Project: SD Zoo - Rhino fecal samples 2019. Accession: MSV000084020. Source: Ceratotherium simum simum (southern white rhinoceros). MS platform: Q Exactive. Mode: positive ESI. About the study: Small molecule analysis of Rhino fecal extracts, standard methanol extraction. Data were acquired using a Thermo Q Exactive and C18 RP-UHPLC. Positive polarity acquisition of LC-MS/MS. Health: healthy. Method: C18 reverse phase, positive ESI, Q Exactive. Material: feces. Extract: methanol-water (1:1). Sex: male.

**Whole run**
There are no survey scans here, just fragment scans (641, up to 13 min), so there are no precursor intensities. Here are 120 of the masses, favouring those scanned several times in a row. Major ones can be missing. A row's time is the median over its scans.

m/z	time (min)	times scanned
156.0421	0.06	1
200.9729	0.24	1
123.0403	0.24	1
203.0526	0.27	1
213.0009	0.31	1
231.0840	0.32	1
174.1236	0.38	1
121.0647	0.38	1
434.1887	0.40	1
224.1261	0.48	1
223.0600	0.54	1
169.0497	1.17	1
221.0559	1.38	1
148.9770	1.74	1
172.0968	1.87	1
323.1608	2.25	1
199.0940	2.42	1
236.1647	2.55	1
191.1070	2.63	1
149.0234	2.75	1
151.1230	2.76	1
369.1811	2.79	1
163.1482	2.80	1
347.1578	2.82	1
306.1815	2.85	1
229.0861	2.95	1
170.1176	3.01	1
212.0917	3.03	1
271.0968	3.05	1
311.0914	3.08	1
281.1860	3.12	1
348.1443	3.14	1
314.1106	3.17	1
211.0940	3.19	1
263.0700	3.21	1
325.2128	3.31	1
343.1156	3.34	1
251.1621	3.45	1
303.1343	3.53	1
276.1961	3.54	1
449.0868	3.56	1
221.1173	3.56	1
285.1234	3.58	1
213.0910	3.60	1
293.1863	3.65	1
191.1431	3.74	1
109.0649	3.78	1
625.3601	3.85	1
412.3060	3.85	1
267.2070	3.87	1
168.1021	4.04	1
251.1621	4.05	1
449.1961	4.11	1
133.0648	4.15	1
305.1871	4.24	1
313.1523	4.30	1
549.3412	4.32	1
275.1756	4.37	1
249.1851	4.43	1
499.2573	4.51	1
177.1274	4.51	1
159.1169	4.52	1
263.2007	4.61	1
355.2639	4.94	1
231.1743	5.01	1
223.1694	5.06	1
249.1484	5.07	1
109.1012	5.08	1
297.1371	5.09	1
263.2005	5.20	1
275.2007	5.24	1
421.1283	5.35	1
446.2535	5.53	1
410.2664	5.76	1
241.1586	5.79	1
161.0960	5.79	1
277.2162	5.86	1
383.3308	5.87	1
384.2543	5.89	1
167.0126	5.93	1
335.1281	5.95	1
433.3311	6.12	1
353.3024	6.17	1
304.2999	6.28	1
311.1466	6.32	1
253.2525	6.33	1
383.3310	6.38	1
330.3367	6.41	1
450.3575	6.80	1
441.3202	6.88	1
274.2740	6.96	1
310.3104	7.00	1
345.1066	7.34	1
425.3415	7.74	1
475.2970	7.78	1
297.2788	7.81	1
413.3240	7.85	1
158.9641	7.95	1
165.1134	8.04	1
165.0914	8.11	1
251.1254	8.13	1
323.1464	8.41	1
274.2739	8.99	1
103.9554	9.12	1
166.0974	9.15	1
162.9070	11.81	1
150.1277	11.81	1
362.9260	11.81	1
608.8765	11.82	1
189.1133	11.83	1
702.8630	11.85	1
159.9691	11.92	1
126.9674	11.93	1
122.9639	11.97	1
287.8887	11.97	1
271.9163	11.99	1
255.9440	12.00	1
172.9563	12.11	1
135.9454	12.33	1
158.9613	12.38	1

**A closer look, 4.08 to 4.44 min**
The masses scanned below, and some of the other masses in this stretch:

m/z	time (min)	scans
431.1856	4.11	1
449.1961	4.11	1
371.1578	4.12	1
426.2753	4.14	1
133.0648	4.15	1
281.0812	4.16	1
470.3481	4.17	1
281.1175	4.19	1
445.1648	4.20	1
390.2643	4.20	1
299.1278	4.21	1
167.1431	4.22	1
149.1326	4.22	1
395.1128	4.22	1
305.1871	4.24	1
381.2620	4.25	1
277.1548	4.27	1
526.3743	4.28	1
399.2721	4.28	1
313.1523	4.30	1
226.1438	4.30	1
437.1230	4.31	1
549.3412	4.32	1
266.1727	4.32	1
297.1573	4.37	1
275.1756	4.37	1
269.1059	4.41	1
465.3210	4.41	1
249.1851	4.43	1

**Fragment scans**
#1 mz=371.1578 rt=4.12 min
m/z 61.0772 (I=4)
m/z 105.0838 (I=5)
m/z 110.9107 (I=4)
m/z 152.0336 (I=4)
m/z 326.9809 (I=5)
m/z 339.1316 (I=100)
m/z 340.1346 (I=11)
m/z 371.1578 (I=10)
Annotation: Tentative composition C18H24N2NaO5+.
Peaks: m/z 152.0336 C7H6NO3+; m/z 339.1316 C17H20N2NaO4+; m/z 371.1578 C18H24N2NaO5+ (precursor)

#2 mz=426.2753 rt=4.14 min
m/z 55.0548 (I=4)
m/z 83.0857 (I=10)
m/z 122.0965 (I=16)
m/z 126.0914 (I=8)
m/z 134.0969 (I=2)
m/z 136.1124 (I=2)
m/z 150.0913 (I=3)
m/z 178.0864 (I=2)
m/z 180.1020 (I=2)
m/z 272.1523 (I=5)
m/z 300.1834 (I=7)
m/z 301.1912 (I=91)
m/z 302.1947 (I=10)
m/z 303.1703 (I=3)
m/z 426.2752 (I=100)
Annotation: Tentative composition C25H36N3O3+.
Peaks: m/z 55.0548 C4H7+; m/z 83.0857 C6H11+; m/z 122.0965 C8H12N+; m/z 126.0914 C7H12NO+; m/z 301.1912 C18H25N2O2+; m/z 426.2752 C25H36N3O3+ (precursor)

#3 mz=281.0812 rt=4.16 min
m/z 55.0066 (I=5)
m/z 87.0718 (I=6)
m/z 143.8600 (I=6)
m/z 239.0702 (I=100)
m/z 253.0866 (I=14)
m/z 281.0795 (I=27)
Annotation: Ion C17H13O4+, likely [M+H]+ of C17H12O4; structure open.
Peaks: m/z 239.0702 C15H11O3+; m/z 253.0866 C16H13O3+; m/z 281.0795 C17H13O4+ (precursor)
Structure candidates for C17H12O4 [M+H]+, most likely first: 2-oxo-3-phenyl-2H-chromen-7-yl acetate, CC(=O)Oc1ccc2cc(-c3ccccc3)c(=O)oc2c1: 8%; 2-oxo-4-phenyl-2H-chromen-7-yl acetate, CC(=O)Oc1ccc2c(-c3ccccc3)cc(=O)oc2c1: 3%; something else: 89%

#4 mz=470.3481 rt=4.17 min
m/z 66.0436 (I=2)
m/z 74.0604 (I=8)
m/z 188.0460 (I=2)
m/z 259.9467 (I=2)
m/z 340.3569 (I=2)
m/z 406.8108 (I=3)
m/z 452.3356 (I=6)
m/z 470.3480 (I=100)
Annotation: Tentative composition C26H48NO6+.
Peaks: m/z 74.0604 C3H8NO+; m/z 188.0460 C11H8O3+•; m/z 340.3569 C22H46NO+; m/z 470.3480 C26H48NO6+ (precursor)

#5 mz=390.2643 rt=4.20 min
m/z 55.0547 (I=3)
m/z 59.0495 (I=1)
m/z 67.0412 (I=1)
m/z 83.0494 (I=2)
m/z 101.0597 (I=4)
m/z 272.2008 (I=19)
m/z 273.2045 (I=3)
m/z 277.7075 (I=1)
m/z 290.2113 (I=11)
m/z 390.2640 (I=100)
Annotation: Composition C23H36NO4+; not identified further. This scan alone may not settle the call.
Peaks: m/z 55.0547 C4H7+; m/z 83.0494 C5H7O+; m/z 101.0597 C5H9O2+; m/z 272.2008 C18H26NO+; m/z 290.2113 C18H28NO2+; m/z 390.2640 C23H36NO4+ (precursor)

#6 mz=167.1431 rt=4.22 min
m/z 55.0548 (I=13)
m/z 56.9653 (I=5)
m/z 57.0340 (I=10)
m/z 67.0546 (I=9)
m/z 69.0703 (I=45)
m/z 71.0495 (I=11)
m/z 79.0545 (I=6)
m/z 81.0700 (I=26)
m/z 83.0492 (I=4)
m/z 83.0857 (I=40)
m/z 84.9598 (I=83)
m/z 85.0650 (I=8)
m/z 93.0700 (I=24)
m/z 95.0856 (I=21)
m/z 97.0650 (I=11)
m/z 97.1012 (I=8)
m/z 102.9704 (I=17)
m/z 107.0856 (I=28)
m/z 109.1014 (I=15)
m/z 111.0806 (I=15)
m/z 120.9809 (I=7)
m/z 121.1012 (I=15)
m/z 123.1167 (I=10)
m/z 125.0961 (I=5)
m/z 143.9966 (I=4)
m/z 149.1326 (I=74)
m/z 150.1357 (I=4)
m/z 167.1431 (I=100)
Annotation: Composition C11H19O+; not identified further.
Peaks: m/z 55.0548 C4H7+; m/z 57.0340 C3H5O+; m/z 67.0546 C5H7+; m/z 69.0703 C5H9+; m/z 71.0495 C4H7O+; m/z 79.0545 C6H7+; m/z 81.0700 C6H9+; m/z 83.0492 C5H7O+; m/z 83.0857 C6H11+; m/z 85.0650 C5H9O+; m/z 93.0700 C7H9+; m/z 95.0856 C7H11+; m/z 97.0650 C6H9O+; m/z 97.1012 C7H13+; m/z 107.0856 C8H11+; m/z 109.1014 C8H13+; m/z 111.0806 C7H11O+; m/z 121.1012 C9H13+; m/z 123.1167 C9H15+; m/z 125.0961 C8H13O+; m/z 149.1326 C11H17+; m/z 167.1431 C11H19O+ (precursor)

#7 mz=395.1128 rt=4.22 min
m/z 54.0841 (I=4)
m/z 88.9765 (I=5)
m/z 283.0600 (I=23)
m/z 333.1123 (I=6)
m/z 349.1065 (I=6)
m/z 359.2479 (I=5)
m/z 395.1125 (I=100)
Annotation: Tentative composition C22H19O7+.
Peaks: m/z 283.0600 C16H11O5+; m/z 333.1123 C21H17O4+; m/z 349.1065 C21H17O5+; m/z 395.1125 C22H19O7+ (precursor)

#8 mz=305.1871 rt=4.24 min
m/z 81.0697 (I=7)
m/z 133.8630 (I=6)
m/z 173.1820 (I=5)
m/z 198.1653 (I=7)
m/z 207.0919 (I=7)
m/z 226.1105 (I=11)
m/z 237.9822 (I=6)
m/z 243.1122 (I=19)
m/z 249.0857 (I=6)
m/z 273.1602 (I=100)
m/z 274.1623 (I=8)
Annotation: Precursor loses CH4O to 273.1602. By mass alone: 81.0697 C6H9+. No formula scored well. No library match.

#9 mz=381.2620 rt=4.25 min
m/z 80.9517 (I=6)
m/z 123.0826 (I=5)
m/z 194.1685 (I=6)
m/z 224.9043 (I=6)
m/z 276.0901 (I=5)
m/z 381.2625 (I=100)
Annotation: Tentative composition C20H38NaO5+. This scan alone may not settle the call.

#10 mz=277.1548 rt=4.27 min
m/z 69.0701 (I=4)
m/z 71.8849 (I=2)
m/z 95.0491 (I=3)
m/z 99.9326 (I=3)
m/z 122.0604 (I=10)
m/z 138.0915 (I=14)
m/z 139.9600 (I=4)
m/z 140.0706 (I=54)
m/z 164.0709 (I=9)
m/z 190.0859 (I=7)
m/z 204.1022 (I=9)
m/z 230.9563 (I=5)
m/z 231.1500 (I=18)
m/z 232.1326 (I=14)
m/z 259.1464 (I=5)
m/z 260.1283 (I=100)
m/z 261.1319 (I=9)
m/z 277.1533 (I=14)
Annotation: Composition C15H21N2O3+; not identified further.
Peaks: m/z 122.0604 C7H8NO+; m/z 138.0915 C8H12NO+; m/z 140.0706 C7H10NO2+; m/z 164.0709 C9H10NO2+; m/z 190.0859 C11H12NO2+; m/z 204.1022 C12H14NO2+; m/z 231.1500 C14H19N2O+; m/z 232.1326 C14H18NO2+; m/z 260.1283 C15H18NO3+; m/z 277.1533 C15H21N2O3+ (precursor)

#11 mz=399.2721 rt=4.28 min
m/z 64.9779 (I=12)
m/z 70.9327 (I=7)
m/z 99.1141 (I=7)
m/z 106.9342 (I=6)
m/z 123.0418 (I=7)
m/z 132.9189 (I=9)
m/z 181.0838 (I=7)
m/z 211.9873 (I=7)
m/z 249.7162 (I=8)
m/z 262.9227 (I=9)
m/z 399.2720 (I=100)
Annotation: Tentative composition C20H40NaO6+. This scan alone may not settle the call.

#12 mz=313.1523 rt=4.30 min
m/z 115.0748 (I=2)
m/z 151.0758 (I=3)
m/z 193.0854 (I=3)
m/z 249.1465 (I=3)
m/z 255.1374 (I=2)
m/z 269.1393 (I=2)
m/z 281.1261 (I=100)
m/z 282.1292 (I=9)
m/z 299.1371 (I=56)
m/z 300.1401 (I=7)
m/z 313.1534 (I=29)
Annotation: Ion C16H22N2NaO3+, likely [M+Na]+ of C16H22N2O3; structure open.
Peaks: m/z 281.1261 C15H18N2NaO2+; m/z 299.1371 C15H20N2NaO3+; m/z 313.1534 C16H22N2NaO3+ (precursor)

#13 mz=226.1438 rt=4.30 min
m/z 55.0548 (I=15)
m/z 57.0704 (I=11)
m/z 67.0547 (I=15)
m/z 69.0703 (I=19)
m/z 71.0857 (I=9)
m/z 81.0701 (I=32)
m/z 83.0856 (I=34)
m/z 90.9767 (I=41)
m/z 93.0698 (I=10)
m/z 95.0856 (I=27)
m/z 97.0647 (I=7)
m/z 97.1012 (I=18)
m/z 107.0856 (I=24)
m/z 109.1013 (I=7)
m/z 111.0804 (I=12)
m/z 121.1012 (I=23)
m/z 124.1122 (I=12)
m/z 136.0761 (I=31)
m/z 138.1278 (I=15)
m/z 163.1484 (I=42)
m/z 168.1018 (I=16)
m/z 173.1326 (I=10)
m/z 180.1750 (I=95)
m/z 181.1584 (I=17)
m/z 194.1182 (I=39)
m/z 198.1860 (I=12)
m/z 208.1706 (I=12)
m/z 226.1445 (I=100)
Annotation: Tentative composition C12H20NO3+. The call may need more than this one scan.
Peaks: m/z 55.0548 C4H7+; m/z 57.0704 C4H9+; m/z 67.0547 C5H7+; m/z 69.0703 C5H9+; m/z 71.0857 C5H11+; m/z 81.0701 C6H9+; m/z 83.0856 C6H11+; m/z 93.0698 C7H9+; m/z 95.0856 C7H11+; m/z 97.0647 C6H9O+; m/z 97.1012 C7H13+; m/z 107.0856 C8H11+; m/z 109.1013 C8H13+; m/z 111.0804 C7H11O+; m/z 121.1012 C9H13+; m/z 124.1122 C8H14N+; m/z 136.0761 C8H10NO+; m/z 138.1278 C9H16N+; m/z 168.1018 C9H14NO2+; m/z 194.1182 C11H16NO2+; m/z 226.1445 C12H20NO3+ (precursor)

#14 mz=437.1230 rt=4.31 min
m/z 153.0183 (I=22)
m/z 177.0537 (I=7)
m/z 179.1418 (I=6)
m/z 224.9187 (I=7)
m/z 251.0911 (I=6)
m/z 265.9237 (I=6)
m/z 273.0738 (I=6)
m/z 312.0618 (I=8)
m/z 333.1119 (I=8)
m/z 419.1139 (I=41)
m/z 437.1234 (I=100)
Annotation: Tentative composition C24H21O8+.
Peaks: m/z 153.0183 C7H5O4+; m/z 251.0911 C13H15O5+; m/z 333.1119 C21H17O4+; m/z 419.1139 C24H19O7+; m/z 437.1234 C24H21O8+ (precursor)

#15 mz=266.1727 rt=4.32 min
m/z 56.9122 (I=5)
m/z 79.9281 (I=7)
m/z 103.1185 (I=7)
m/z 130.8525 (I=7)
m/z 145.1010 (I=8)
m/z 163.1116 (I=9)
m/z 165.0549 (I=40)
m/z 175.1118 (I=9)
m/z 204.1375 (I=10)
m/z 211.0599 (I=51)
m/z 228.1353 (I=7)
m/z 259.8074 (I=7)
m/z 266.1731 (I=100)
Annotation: No formula scored well. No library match.

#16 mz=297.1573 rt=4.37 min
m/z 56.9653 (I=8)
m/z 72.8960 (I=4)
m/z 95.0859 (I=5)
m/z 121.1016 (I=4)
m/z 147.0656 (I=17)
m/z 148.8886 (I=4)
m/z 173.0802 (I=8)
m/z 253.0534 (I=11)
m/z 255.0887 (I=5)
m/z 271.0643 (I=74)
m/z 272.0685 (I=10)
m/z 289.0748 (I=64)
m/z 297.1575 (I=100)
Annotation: Probably not a sample metabolite as such: magnesium adduct ion, MgC9H27N3O4S+.

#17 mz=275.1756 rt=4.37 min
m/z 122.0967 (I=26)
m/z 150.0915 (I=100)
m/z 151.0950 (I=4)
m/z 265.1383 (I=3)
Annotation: Formula only (level 4): C16H22N2O2, [M+H]+.
Peaks: m/z 122.0967 C8H12N+; m/z 150.0915 C9H12NO+

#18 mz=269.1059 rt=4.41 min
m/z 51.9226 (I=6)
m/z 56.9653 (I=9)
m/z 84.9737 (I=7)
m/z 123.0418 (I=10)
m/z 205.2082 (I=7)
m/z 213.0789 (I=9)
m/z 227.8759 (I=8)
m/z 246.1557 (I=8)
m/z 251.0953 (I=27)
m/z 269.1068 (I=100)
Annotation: Likely metal adduct ion. This scan alone may not settle the call.

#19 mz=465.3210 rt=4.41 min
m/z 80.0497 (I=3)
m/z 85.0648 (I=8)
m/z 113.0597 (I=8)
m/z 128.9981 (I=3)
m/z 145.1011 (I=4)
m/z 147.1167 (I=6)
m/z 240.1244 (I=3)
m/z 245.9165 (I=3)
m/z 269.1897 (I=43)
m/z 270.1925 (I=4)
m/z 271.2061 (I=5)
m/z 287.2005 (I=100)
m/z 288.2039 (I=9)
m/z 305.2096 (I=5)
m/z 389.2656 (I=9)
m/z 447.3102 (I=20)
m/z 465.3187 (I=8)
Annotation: Ion C27H45O6+, likely [M+H]+ of C27H44O6; structure open. Class: Steroids and steroid derivatives.
Peaks: m/z 85.0648 C5H9O+; m/z 113.0597 C6H9O2+; m/z 147.1167 C11H15+; m/z 271.2061 C19H27O+; m/z 287.2005 C19H27O2+; m/z 447.3102 C27H43O5+; m/z 465.3187 C27H45O6+ (precursor)
Structure candidates for C27H44O6 [M+H]+, most likely first: atroviolacegenin, CC1C2C(CC3C4CC(O)C5CC(O)C(O)CC5(C)C4CCC32C)OC12CCC(CO)CO2: 30%; something else: 70%

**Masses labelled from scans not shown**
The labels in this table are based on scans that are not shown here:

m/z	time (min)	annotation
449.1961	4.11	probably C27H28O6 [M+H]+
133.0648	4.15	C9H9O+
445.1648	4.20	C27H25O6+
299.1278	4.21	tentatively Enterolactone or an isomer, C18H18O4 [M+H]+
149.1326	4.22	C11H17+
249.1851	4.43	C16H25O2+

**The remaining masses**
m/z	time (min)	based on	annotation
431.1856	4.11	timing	probably [M+H-H2O]+ of the molecule that gives 449.1961 (C27H28O6)
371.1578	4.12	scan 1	tentatively C18H24N2NaO5+
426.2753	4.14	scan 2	tentatively C25H36N3O3+
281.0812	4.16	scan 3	probably C17H12O4 [M+H]+
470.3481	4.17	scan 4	tentatively C26H48NO6+
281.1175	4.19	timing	probably [M+H-H2O]+ of the molecule that gives 299.1278 (tentatively Enterolactone or an isomer)
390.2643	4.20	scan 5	probably C23H36NO4+
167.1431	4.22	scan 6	C11H19O+
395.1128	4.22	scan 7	tentatively C22H19O7+
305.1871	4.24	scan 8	unknown
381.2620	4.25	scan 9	tentatively C20H38NaO5+
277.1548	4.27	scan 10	C15H21N2O3+
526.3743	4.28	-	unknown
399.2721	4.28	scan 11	tentatively C20H40NaO6+
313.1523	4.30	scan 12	probably C16H22N2O3 [M+Na]+
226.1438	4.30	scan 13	tentatively C12H20NO3+
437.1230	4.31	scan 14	tentatively C24H21O8+
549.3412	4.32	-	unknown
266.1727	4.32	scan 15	unknown
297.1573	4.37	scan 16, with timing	probably [M+Na]+ of the molecule that gives 275.1756 (C16H22N2O2)
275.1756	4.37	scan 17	probably C16H22N2O2 [M+H]+
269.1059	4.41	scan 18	probably a metal adduct ion
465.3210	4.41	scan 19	probably C27H44O6 [M+H]+

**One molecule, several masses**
- At 4.11 min, 2 masses probably come from one molecule, C27H28O6: 449.1961 [M+H]+ and 431.1856 [M+H-H2O]+.
- At 4.21 min, 2 masses probably come from one molecule, tentatively Enterolactone or an isomer (C18H18O4): 299.1278 [M+H]+ and 281.1175 [M+H-H2O]+.
- At 4.37 min, 2 masses probably come from one molecule, C16H22N2O2: 275.1756 [M+H]+ and 297.1573 [M+Na]+.